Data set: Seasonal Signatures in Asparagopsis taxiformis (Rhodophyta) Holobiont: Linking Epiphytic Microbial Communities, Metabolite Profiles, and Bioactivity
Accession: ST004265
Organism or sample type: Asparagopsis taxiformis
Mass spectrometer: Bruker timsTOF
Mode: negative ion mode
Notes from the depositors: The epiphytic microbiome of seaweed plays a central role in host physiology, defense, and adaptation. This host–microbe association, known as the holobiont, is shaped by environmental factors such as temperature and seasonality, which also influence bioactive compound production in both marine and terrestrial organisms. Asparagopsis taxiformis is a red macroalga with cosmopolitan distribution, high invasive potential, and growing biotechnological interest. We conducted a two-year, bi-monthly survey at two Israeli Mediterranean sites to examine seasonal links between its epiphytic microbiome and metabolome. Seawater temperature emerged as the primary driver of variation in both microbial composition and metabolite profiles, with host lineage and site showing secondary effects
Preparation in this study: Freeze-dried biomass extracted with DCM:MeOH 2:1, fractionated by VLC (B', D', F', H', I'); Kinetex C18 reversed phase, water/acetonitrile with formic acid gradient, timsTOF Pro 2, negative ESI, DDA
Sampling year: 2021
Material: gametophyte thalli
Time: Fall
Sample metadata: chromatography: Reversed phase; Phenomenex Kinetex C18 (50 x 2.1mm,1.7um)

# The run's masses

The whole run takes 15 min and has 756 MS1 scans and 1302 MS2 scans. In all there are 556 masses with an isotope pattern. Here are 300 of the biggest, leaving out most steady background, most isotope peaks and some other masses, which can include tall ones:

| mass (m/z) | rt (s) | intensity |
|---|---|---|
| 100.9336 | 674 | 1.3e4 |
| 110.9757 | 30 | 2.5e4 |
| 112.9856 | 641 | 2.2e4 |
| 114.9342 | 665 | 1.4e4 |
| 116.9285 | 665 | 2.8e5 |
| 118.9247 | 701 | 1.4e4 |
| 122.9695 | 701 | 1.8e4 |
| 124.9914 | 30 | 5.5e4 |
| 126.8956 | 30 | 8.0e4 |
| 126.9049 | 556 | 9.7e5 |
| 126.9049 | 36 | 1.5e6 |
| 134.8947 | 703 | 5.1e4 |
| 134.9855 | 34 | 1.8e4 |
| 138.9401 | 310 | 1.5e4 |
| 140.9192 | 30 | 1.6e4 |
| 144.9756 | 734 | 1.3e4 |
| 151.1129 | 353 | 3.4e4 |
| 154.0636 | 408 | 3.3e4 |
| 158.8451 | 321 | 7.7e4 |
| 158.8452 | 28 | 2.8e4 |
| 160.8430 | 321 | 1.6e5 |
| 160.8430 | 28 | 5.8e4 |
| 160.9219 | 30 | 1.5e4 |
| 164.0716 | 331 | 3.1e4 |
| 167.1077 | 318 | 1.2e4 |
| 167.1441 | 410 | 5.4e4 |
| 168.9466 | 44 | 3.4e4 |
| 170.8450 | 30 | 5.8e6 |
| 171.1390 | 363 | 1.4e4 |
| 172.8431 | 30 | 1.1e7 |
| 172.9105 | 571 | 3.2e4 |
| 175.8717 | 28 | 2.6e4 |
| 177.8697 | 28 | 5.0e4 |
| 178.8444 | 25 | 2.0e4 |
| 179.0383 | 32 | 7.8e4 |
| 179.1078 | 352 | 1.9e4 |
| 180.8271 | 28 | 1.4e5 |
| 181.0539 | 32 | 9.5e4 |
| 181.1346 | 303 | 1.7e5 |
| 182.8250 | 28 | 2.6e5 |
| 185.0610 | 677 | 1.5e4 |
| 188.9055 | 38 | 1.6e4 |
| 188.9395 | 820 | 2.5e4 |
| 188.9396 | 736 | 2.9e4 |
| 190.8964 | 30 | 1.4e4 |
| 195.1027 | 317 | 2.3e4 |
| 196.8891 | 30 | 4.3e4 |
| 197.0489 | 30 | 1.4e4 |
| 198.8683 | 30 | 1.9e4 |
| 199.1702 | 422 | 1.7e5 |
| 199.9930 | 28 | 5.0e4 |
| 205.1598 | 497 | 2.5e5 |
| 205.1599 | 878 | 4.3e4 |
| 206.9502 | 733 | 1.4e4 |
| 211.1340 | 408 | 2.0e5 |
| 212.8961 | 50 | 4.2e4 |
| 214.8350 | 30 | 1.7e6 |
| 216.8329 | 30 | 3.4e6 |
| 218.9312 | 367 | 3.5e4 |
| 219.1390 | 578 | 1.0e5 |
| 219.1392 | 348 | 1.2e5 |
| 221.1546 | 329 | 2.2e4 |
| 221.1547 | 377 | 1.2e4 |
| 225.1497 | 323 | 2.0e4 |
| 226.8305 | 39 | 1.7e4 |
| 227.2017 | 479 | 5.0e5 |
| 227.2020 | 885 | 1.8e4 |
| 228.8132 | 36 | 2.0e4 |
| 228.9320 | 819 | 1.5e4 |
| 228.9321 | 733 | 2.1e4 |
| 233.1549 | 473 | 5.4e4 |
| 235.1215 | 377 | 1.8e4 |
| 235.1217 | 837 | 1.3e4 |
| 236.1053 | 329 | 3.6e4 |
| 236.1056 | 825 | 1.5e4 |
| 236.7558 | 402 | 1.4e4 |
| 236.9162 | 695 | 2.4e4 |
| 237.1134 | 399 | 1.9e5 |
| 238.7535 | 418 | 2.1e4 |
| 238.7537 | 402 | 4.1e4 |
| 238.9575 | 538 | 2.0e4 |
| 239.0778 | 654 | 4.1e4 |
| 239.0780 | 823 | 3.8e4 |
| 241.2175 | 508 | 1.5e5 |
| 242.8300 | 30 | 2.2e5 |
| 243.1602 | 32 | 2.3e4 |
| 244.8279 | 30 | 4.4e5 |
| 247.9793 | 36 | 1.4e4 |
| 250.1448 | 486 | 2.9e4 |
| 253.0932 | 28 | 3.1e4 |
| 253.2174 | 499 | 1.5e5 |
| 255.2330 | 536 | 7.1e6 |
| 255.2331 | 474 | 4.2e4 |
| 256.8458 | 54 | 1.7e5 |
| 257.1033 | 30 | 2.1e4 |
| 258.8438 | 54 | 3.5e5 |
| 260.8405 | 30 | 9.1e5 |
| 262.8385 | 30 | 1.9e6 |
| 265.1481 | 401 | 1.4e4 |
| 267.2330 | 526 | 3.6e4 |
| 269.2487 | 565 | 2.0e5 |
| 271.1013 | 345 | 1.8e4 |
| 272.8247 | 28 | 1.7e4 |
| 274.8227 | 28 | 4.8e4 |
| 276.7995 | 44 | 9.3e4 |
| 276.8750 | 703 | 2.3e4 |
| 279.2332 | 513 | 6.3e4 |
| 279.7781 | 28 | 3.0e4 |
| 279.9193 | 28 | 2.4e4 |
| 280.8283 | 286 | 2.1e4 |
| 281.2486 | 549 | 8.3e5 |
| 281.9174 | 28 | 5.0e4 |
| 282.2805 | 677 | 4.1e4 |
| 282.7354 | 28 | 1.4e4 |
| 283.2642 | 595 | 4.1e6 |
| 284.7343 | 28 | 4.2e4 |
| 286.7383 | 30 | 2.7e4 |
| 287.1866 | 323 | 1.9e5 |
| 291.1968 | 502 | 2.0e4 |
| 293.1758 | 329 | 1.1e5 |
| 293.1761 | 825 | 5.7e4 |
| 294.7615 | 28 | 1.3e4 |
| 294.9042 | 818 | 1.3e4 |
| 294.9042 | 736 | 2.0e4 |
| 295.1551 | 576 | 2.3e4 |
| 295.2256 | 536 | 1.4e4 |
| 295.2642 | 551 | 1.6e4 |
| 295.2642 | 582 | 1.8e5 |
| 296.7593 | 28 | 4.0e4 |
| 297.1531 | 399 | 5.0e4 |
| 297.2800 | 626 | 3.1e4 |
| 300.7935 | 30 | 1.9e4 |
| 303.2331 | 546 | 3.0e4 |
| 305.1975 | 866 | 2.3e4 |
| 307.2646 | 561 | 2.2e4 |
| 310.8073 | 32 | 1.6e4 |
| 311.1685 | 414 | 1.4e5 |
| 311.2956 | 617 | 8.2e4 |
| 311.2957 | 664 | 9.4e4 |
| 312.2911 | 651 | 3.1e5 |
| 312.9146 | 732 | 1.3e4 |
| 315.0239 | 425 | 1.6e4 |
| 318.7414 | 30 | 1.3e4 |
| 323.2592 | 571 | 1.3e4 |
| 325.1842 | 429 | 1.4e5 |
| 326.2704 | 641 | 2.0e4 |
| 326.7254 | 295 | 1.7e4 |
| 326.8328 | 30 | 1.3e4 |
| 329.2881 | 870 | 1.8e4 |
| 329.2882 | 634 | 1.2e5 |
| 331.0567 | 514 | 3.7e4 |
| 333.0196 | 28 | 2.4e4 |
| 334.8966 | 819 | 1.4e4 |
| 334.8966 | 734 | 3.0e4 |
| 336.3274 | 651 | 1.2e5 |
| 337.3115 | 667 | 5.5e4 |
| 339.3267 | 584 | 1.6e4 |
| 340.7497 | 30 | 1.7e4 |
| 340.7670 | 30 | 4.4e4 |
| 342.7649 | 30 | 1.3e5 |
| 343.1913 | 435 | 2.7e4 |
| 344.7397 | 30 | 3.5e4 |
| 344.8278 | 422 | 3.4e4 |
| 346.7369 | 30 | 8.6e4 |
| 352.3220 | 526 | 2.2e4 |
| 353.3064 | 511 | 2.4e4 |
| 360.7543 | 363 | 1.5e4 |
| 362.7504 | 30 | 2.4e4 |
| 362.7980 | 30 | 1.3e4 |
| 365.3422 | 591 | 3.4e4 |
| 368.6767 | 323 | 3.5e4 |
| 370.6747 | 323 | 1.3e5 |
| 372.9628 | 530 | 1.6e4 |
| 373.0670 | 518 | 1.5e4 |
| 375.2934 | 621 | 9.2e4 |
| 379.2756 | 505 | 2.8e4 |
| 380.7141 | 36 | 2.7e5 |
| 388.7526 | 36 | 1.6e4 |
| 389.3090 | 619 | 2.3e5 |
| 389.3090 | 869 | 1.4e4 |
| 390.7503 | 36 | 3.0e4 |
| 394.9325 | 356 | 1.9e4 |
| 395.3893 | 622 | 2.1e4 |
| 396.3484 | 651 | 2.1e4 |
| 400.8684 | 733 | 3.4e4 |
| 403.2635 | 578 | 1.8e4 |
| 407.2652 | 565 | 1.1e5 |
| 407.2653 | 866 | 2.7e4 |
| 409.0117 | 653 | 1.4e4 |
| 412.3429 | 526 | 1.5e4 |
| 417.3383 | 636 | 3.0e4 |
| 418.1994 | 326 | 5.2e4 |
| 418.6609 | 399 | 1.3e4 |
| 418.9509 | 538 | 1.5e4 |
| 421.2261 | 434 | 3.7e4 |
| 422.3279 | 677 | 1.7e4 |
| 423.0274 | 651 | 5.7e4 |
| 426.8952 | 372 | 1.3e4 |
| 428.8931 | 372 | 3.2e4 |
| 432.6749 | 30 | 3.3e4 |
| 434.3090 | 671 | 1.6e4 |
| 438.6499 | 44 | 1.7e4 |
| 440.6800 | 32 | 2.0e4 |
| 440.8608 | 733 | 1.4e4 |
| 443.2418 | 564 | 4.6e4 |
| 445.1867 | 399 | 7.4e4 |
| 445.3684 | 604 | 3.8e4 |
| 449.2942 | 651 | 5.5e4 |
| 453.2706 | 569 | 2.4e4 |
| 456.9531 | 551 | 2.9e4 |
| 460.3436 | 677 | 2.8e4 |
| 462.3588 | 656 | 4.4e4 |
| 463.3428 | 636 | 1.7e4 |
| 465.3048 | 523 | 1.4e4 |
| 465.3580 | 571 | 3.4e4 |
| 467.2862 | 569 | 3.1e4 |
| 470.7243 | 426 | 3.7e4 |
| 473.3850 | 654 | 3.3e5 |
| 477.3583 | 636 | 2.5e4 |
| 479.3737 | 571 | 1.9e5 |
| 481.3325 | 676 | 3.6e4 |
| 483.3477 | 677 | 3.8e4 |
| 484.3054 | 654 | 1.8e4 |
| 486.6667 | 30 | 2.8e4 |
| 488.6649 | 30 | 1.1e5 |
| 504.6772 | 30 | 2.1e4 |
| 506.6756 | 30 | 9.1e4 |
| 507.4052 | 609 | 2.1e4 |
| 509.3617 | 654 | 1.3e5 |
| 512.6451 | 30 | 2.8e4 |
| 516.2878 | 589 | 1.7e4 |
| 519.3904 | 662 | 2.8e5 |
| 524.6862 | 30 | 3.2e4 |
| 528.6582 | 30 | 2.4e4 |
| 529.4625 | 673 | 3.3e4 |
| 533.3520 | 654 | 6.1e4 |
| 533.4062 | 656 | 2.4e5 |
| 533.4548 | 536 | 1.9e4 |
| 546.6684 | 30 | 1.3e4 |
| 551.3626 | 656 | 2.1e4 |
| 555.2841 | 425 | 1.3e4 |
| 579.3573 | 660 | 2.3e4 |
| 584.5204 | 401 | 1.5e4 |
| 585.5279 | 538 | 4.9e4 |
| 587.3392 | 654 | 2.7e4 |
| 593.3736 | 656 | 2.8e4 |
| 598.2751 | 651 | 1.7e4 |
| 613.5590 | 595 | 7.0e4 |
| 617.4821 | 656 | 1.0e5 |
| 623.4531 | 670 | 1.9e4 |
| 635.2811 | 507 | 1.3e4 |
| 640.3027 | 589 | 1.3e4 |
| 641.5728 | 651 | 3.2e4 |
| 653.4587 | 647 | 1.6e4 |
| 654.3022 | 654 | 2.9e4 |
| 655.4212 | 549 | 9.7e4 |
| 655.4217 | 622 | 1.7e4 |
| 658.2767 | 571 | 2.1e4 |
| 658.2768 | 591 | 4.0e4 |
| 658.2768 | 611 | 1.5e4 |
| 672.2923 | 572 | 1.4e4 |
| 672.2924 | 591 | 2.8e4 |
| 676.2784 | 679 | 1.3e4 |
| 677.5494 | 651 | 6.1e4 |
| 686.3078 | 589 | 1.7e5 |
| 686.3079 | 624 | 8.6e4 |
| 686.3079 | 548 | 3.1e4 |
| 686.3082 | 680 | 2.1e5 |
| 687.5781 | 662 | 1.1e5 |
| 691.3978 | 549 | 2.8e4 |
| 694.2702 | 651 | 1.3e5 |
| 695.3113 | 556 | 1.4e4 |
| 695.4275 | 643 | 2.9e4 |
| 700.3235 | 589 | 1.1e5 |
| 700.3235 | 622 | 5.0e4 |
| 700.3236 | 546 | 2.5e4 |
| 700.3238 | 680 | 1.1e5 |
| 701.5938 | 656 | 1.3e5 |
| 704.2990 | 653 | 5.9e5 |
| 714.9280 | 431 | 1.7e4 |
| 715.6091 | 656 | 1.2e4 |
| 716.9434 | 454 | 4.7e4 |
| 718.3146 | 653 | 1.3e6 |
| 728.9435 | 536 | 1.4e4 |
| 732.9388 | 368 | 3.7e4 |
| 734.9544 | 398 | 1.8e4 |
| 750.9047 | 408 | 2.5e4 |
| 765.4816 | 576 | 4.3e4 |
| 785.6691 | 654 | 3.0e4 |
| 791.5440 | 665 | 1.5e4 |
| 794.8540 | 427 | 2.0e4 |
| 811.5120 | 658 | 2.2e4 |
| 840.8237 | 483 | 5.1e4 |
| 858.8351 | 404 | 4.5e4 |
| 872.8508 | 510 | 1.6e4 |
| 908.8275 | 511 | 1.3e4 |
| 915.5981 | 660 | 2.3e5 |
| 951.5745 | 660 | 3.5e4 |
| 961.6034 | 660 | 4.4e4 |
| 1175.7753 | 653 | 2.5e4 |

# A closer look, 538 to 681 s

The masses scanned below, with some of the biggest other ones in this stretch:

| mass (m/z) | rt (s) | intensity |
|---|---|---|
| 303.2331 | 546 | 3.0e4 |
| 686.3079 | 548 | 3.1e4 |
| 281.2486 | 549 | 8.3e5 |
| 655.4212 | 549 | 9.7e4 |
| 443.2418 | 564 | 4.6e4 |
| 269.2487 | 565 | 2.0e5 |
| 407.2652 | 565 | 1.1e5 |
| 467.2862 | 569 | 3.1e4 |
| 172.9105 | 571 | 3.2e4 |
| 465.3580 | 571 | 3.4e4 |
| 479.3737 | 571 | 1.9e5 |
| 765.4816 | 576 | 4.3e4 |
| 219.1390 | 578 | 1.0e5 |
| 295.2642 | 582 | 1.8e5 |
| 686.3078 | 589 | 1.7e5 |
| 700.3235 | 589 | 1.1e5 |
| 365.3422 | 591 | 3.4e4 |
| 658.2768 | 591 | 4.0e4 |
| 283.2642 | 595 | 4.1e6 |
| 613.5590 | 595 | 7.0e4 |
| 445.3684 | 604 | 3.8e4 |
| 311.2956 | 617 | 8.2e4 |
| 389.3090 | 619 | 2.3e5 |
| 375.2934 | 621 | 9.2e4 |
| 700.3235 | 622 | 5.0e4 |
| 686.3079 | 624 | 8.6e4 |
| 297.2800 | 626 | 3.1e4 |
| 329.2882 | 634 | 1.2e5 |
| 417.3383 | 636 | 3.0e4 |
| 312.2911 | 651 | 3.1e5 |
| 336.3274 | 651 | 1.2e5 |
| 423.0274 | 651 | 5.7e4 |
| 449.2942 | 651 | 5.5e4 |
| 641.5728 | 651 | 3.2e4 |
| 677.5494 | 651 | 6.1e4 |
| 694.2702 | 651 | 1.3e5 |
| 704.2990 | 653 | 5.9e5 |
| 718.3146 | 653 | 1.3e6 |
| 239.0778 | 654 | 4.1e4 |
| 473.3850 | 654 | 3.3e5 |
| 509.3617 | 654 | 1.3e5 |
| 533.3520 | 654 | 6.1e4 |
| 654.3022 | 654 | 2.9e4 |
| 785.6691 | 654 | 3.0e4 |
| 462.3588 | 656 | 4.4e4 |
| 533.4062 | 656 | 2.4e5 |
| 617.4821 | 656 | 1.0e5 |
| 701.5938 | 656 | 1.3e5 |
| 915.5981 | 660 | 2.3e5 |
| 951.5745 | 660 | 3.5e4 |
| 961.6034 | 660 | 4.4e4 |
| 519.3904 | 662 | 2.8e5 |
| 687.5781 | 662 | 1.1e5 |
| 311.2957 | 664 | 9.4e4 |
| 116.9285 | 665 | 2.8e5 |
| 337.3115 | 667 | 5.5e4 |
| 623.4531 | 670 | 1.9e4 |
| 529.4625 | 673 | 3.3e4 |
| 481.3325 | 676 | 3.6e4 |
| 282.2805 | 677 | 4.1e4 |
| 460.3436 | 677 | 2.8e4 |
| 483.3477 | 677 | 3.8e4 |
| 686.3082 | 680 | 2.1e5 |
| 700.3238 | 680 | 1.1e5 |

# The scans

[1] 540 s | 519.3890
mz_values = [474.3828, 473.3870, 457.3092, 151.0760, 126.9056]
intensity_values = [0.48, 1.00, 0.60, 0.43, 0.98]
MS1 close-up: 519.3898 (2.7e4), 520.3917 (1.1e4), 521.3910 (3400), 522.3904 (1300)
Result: Composition C28H55O8-; not identified further. This scan alone may not settle the call. Some main peaks are unassigned, so the spectrum may be mixed.

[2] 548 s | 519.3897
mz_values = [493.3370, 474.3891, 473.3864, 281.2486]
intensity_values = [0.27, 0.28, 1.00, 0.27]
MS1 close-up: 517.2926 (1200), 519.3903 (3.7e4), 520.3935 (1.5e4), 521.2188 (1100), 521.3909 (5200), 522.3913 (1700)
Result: Composition C28H55O8-; not identified further. Confidence 0.93.
Peaks:
281.2486: C18H33O2-
473.3864: C27H53O6- loss of CH2O2

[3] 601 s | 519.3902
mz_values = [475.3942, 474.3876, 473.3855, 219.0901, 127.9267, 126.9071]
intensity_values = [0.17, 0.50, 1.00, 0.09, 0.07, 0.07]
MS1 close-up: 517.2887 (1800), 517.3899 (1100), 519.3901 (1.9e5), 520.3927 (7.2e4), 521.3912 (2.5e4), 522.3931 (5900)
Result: Best ion formula, uncertain: C28H55O8-. This scan alone may not settle the call. Confidence 0.87.
Peaks:
473.3855: C27H53O6- loss of CH2O2

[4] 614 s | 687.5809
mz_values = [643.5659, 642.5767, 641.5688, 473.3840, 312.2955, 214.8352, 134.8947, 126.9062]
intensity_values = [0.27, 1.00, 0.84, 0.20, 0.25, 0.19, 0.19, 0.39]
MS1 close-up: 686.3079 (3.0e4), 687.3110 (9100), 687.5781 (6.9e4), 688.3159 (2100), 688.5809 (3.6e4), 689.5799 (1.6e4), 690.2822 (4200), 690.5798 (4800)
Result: Reads as inorganic or metal-containing ion. Confidence 0.80.

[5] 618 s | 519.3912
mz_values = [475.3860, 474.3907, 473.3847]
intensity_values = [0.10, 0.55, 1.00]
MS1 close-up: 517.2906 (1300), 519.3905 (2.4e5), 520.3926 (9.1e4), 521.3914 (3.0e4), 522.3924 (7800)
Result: Best ion formula, uncertain: C28H55O8-. Confidence 0.72.
Peaks:
473.3847: C27H53O6- loss of CH2O2

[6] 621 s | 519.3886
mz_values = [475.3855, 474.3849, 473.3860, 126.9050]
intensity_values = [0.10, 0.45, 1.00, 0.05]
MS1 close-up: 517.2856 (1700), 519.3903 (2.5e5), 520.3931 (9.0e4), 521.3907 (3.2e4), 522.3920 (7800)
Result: Composition C28H55O8-; not identified further. This scan alone may not settle the call. Confidence 0.92.
Peaks:
473.3860: C27H53O6- loss of CH2O2

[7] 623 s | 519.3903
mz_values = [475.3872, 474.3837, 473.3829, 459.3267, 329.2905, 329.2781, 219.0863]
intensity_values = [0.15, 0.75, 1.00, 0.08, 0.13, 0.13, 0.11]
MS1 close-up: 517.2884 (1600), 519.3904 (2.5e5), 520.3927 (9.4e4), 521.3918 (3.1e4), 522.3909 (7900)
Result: Composition C28H55O8-; not identified further. This scan alone may not settle the call.

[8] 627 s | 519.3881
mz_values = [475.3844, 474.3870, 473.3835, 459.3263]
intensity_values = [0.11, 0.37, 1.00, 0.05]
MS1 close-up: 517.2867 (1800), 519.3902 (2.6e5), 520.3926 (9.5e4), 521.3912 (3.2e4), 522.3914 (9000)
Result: Composition C28H55O8-; not identified further. This scan alone may not settle the call. Confidence 0.95.
Peaks:
473.3835: C27H53O6- loss of CH2O2

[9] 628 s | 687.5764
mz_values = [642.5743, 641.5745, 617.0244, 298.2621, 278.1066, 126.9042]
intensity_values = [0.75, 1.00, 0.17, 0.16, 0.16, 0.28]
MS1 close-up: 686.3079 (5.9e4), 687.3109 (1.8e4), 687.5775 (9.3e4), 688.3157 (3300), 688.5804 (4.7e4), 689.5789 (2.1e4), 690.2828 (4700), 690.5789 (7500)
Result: Reads as inorganic or metal-containing ion. Confidence 0.80.

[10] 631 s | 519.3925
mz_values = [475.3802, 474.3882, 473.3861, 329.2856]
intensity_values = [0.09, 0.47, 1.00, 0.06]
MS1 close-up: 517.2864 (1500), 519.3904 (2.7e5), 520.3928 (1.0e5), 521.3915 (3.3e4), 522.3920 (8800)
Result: Composition C28H55O8-; not identified further. This scan alone may not settle the call. Confidence 0.96.
Peaks:
473.3861: C27H53O6- loss of CH2O2

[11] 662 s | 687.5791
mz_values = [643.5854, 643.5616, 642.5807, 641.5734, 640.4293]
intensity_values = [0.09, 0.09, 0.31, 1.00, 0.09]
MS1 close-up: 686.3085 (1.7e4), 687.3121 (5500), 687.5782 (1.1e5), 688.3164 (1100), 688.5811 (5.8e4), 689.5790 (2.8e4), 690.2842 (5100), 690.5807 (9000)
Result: Reads as inorganic or metal-containing ion. Confidence 0.80.

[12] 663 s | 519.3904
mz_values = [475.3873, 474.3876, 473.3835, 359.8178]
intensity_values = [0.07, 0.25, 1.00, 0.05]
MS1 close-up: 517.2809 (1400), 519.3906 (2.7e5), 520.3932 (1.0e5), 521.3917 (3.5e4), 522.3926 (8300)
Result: Best ion formula, uncertain: C28H55O8-. Confidence 0.72.
Peaks:
473.3835: C27H53O6- loss of CH2O2

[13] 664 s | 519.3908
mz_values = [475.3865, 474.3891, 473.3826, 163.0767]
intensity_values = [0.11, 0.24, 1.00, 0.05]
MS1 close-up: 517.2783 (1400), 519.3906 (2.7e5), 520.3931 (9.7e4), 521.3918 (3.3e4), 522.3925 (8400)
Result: Best ion formula, uncertain: C28H55O8-. This scan alone may not settle the call.

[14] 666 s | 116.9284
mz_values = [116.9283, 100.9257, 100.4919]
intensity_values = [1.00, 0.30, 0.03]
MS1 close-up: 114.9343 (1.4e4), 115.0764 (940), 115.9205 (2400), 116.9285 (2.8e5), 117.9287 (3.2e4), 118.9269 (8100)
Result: Reads as inorganic or metal-containing ion. This scan alone may not settle the call. Confidence 0.78.

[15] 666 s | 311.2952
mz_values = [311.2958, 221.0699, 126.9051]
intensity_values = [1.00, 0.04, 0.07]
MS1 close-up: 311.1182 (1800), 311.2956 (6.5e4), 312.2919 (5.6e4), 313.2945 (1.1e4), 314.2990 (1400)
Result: Composition C20H39O2-; not identified further. This scan alone may not settle the call.

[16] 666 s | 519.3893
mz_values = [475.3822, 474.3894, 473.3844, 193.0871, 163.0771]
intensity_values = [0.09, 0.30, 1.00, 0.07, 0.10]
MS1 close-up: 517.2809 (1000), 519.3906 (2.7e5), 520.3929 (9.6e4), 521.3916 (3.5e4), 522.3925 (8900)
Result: Best ion formula, uncertain: C28H55O8-. Confidence 0.72.
Peaks:
163.0771: C10H11O2-
193.0871: C11H13O3-
473.3844: C27H53O6- loss of CH2O2

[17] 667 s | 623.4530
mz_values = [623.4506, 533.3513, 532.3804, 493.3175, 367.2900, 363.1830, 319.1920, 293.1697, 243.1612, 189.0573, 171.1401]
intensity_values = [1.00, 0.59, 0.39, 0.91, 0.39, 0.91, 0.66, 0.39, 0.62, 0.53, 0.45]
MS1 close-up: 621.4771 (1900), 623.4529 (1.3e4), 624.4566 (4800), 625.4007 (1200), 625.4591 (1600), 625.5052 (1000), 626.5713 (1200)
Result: Best ion formula, uncertain: C36H63O8-. This scan alone may not settle the call.

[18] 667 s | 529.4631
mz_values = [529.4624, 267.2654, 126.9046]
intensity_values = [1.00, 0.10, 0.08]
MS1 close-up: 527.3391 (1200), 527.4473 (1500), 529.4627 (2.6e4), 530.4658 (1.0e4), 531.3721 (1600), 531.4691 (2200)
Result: Best ion formula, uncertain: C35H61O3-. This scan alone may not settle the call.

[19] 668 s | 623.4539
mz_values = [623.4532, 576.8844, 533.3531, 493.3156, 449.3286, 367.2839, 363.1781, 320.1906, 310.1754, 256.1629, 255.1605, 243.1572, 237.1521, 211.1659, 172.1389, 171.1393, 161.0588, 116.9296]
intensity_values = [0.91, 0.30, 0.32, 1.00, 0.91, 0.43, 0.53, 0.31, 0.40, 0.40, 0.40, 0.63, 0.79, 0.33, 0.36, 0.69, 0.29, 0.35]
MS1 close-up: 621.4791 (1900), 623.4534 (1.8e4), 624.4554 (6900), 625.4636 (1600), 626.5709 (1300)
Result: Best ion formula, uncertain: C36H63O8-. This scan alone may not settle the call.

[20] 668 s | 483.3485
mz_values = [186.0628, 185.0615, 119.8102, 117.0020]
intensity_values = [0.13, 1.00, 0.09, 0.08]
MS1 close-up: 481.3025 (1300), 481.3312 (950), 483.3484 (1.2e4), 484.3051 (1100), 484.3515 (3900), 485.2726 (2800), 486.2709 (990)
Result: Likely formula C31H48O4 ([M-H]-, ion C31H47O4-). Confidence 0.85. Class: Prenol lipids.
Peaks:
185.0615: C12H9O2-

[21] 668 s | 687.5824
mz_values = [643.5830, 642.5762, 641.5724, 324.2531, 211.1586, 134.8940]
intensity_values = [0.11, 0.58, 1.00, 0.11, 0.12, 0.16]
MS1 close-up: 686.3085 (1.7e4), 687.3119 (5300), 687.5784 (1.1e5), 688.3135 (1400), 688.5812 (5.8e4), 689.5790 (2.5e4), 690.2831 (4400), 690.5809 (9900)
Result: Reads as inorganic or metal-containing ion. Confidence 0.80.

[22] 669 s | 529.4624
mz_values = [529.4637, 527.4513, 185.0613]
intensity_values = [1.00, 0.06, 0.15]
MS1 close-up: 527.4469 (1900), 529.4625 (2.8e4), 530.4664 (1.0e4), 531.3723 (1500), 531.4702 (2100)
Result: Best ion formula, uncertain: C35H61O3-. This scan alone may not settle the call.

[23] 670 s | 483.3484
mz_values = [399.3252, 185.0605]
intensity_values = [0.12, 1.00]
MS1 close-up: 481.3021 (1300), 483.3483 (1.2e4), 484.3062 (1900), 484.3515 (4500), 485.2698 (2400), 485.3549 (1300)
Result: Likely formula C31H48O4 ([M-H]-, ion C31H47O4-). Confidence 0.79. Class: Prenol lipids. This scan alone may not settle the call.
Peaks:
185.0605: C12H9O2-

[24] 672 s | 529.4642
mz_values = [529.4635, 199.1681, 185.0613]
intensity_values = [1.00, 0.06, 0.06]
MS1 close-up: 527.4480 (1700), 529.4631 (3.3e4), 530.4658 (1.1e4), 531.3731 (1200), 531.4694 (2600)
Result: Best ion formula, uncertain: C35H61O3-. This scan alone may not settle the call.

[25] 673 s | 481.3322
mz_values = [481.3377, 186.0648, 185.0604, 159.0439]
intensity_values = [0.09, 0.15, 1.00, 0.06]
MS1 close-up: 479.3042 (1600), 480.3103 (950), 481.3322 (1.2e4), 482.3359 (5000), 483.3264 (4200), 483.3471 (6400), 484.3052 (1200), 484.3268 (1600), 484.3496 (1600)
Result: Likely formula C31H46O4 ([M-H]-, ion C31H45O4-). Confidence 0.86. Class: Prenol lipids.
Possible structures for C31H46O4 [M-H]- (probability):
CC1=C(C=CC(C)(CCCC(C)CCCC(C)CCCC(C)C)OO)C(=O)c2ccccc2C1=O: 0.40
other: 0.60
Peaks:
185.0604: C12H9O2-
481.3377: C31H45O4- (precursor)

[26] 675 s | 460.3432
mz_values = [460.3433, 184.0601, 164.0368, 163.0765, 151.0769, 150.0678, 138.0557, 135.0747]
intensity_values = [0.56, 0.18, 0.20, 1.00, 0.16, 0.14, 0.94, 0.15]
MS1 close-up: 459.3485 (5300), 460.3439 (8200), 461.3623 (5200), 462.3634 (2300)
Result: Best ion formula, uncertain: C28H46NO4-. Confidence 0.70.
Possible structures for C28H47NO4 [M-H]- (probability):
CC(=CCOC(=O)CCC1=C(C)C(O)=NC1=O)CCCC(C)CCCC(C)CCCC(C)C: 0.26
other: 0.74
Peaks:
138.0557: C7H8NO2-
150.0678: C9H10O2-•
151.0769: C9H11O2-
163.0765: C10H11O2-
460.3433: C28H46NO4- (precursor)

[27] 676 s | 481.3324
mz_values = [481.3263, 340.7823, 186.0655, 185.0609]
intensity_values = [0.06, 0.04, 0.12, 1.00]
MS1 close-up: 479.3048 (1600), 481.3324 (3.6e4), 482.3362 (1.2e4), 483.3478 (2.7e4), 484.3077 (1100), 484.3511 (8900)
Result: Best ion formula, uncertain: C31H45O4-. Confidence 0.85. Class: Prenol lipids.
Possible structures for C31H46O4 [M-H]- (probability):
CC1=C(C=CC(C)(CCCC(C)CCCC(C)CCCC(C)C)OO)C(=O)c2ccccc2C1=O: 0.15
other: 0.85
Peaks:
185.0609: C12H9O2-

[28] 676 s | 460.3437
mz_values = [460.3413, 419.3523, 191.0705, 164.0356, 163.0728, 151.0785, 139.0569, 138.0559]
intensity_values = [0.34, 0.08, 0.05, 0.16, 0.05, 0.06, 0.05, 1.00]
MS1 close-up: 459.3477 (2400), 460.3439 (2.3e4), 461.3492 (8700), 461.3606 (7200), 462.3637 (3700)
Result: Best ion formula, uncertain: C28H46NO4-. Confidence 0.54.
Possible structures for C28H47NO4 [M-H]- (probability):
CC(=CCOC(=O)CCC1=C(C)C(O)=NC1=O)CCCC(C)CCCC(C)CCCC(C)C: 0.45
other: 0.55
Peaks:
138.0559: C7H8NO2-
164.0356: C8H6NO3-
191.0705: C11H11O3-
460.3413: C28H46NO4- (precursor)

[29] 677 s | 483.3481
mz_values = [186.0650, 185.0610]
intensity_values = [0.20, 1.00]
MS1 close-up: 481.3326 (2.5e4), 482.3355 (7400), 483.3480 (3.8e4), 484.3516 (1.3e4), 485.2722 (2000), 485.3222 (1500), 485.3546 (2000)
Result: Composition C31H47O4-; not identified further. This scan alone may not settle the call. Confidence 0.96.
Peaks:
185.0610: C12H9O2-

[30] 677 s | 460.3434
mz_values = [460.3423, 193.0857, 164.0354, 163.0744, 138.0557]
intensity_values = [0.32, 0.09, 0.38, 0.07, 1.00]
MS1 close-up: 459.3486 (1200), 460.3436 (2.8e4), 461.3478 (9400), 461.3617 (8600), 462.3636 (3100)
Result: Best ion formula, uncertain: C28H46NO4-. Confidence 0.83.
Peaks:
138.0557: C7H8NO2-
164.0354: C8H6NO3-
460.3423: C28H46NO4- (precursor)

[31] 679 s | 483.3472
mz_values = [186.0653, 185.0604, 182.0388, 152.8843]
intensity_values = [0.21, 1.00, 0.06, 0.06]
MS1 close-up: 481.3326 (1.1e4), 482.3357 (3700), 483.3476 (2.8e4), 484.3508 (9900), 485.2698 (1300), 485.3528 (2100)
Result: Best ion formula, uncertain: C31H47O4-. Confidence 0.73. Class: Prenol lipids.
Peaks:
185.0604: C12H9O2-

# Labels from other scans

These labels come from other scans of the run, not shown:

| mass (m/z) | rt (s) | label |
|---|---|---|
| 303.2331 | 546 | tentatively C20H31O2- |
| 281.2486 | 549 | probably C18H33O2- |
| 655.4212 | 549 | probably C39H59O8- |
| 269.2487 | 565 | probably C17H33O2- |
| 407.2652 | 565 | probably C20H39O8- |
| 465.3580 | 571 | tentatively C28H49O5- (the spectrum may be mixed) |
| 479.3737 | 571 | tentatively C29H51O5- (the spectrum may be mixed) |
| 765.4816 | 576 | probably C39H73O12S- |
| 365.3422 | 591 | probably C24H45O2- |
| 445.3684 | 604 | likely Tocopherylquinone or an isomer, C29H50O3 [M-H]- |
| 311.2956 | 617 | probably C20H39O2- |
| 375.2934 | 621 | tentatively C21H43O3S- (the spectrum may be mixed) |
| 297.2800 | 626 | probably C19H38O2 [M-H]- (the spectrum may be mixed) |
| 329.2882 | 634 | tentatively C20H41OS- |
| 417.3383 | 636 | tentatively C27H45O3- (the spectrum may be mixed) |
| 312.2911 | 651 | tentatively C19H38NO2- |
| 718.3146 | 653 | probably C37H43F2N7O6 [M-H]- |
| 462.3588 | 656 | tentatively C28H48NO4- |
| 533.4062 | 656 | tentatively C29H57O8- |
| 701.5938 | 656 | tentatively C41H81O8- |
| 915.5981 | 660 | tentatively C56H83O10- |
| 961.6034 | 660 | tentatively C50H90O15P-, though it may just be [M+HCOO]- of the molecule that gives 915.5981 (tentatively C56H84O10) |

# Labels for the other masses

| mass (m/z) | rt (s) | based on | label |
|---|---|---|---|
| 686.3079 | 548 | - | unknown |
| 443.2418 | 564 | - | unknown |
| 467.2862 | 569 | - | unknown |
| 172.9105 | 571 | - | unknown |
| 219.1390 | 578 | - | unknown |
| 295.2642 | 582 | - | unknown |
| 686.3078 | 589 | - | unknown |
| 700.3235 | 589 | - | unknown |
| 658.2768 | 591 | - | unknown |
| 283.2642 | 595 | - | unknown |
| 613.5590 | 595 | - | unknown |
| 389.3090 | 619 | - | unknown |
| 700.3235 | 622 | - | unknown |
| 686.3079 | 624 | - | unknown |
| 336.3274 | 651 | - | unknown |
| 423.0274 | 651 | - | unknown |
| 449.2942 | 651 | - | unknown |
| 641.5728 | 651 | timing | probably [M-H]- of the molecule that gives 701.5938 (tentatively C39H78O6) |
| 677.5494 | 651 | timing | probably [M+Cl]- of the molecule that gives 701.5938 (tentatively C39H78O6) |
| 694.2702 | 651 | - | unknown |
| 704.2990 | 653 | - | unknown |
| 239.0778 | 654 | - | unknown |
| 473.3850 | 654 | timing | probably [M-H]- of the molecule that gives 533.4062 (tentatively C27H54O6) |
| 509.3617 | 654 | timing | probably [M+Cl]- of the molecule that gives 533.4062 (tentatively C27H54O6) |
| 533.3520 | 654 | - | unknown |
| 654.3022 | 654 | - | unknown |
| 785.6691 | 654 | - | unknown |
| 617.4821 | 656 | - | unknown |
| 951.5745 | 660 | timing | probably [M+Cl]- of the molecule that gives 915.5981 (tentatively C56H84O10) |
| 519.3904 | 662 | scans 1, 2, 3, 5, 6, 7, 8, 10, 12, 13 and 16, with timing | probably [M+HCOO]- of the molecule that gives 533.4062 (tentatively C27H54O6) |
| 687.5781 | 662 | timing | probably [M+HCOO]- of the molecule that gives 701.5938 (tentatively C39H78O6) |
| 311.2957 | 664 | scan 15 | probably C20H39O2- |
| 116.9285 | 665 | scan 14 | probably an inorganic or metal-containing ion |
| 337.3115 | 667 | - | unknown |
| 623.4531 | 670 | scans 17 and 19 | tentatively C36H63O8- |
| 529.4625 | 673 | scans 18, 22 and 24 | tentatively C35H61O3- |
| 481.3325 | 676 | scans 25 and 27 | probably C31H46O4 [M-H]- |
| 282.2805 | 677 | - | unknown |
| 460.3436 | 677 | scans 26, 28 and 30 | tentatively C28H46NO4- |
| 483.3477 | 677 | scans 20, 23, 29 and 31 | probably C31H48O4 [M-H]- |
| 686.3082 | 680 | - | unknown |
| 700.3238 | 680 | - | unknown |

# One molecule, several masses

- At 656 s, 4 masses probably come from one molecule, C27H54O6: 533.4062 [M+CH3COO]-, 473.3850 [M-H]-, 519.3904 [M+HCOO]- and 509.3617 [M+Cl]-.
- At 656 s, 4 masses probably come from one molecule, C39H78O6: 701.5938 [M+CH3COO]-, 641.5728 [M-H]-, 687.5781 [M+HCOO]- and 677.5494 [M+Cl]-.
- At 660 s, 2 masses probably come from one molecule, C56H84O10: 915.5981 [M-H]- and 951.5745 [M+Cl]-.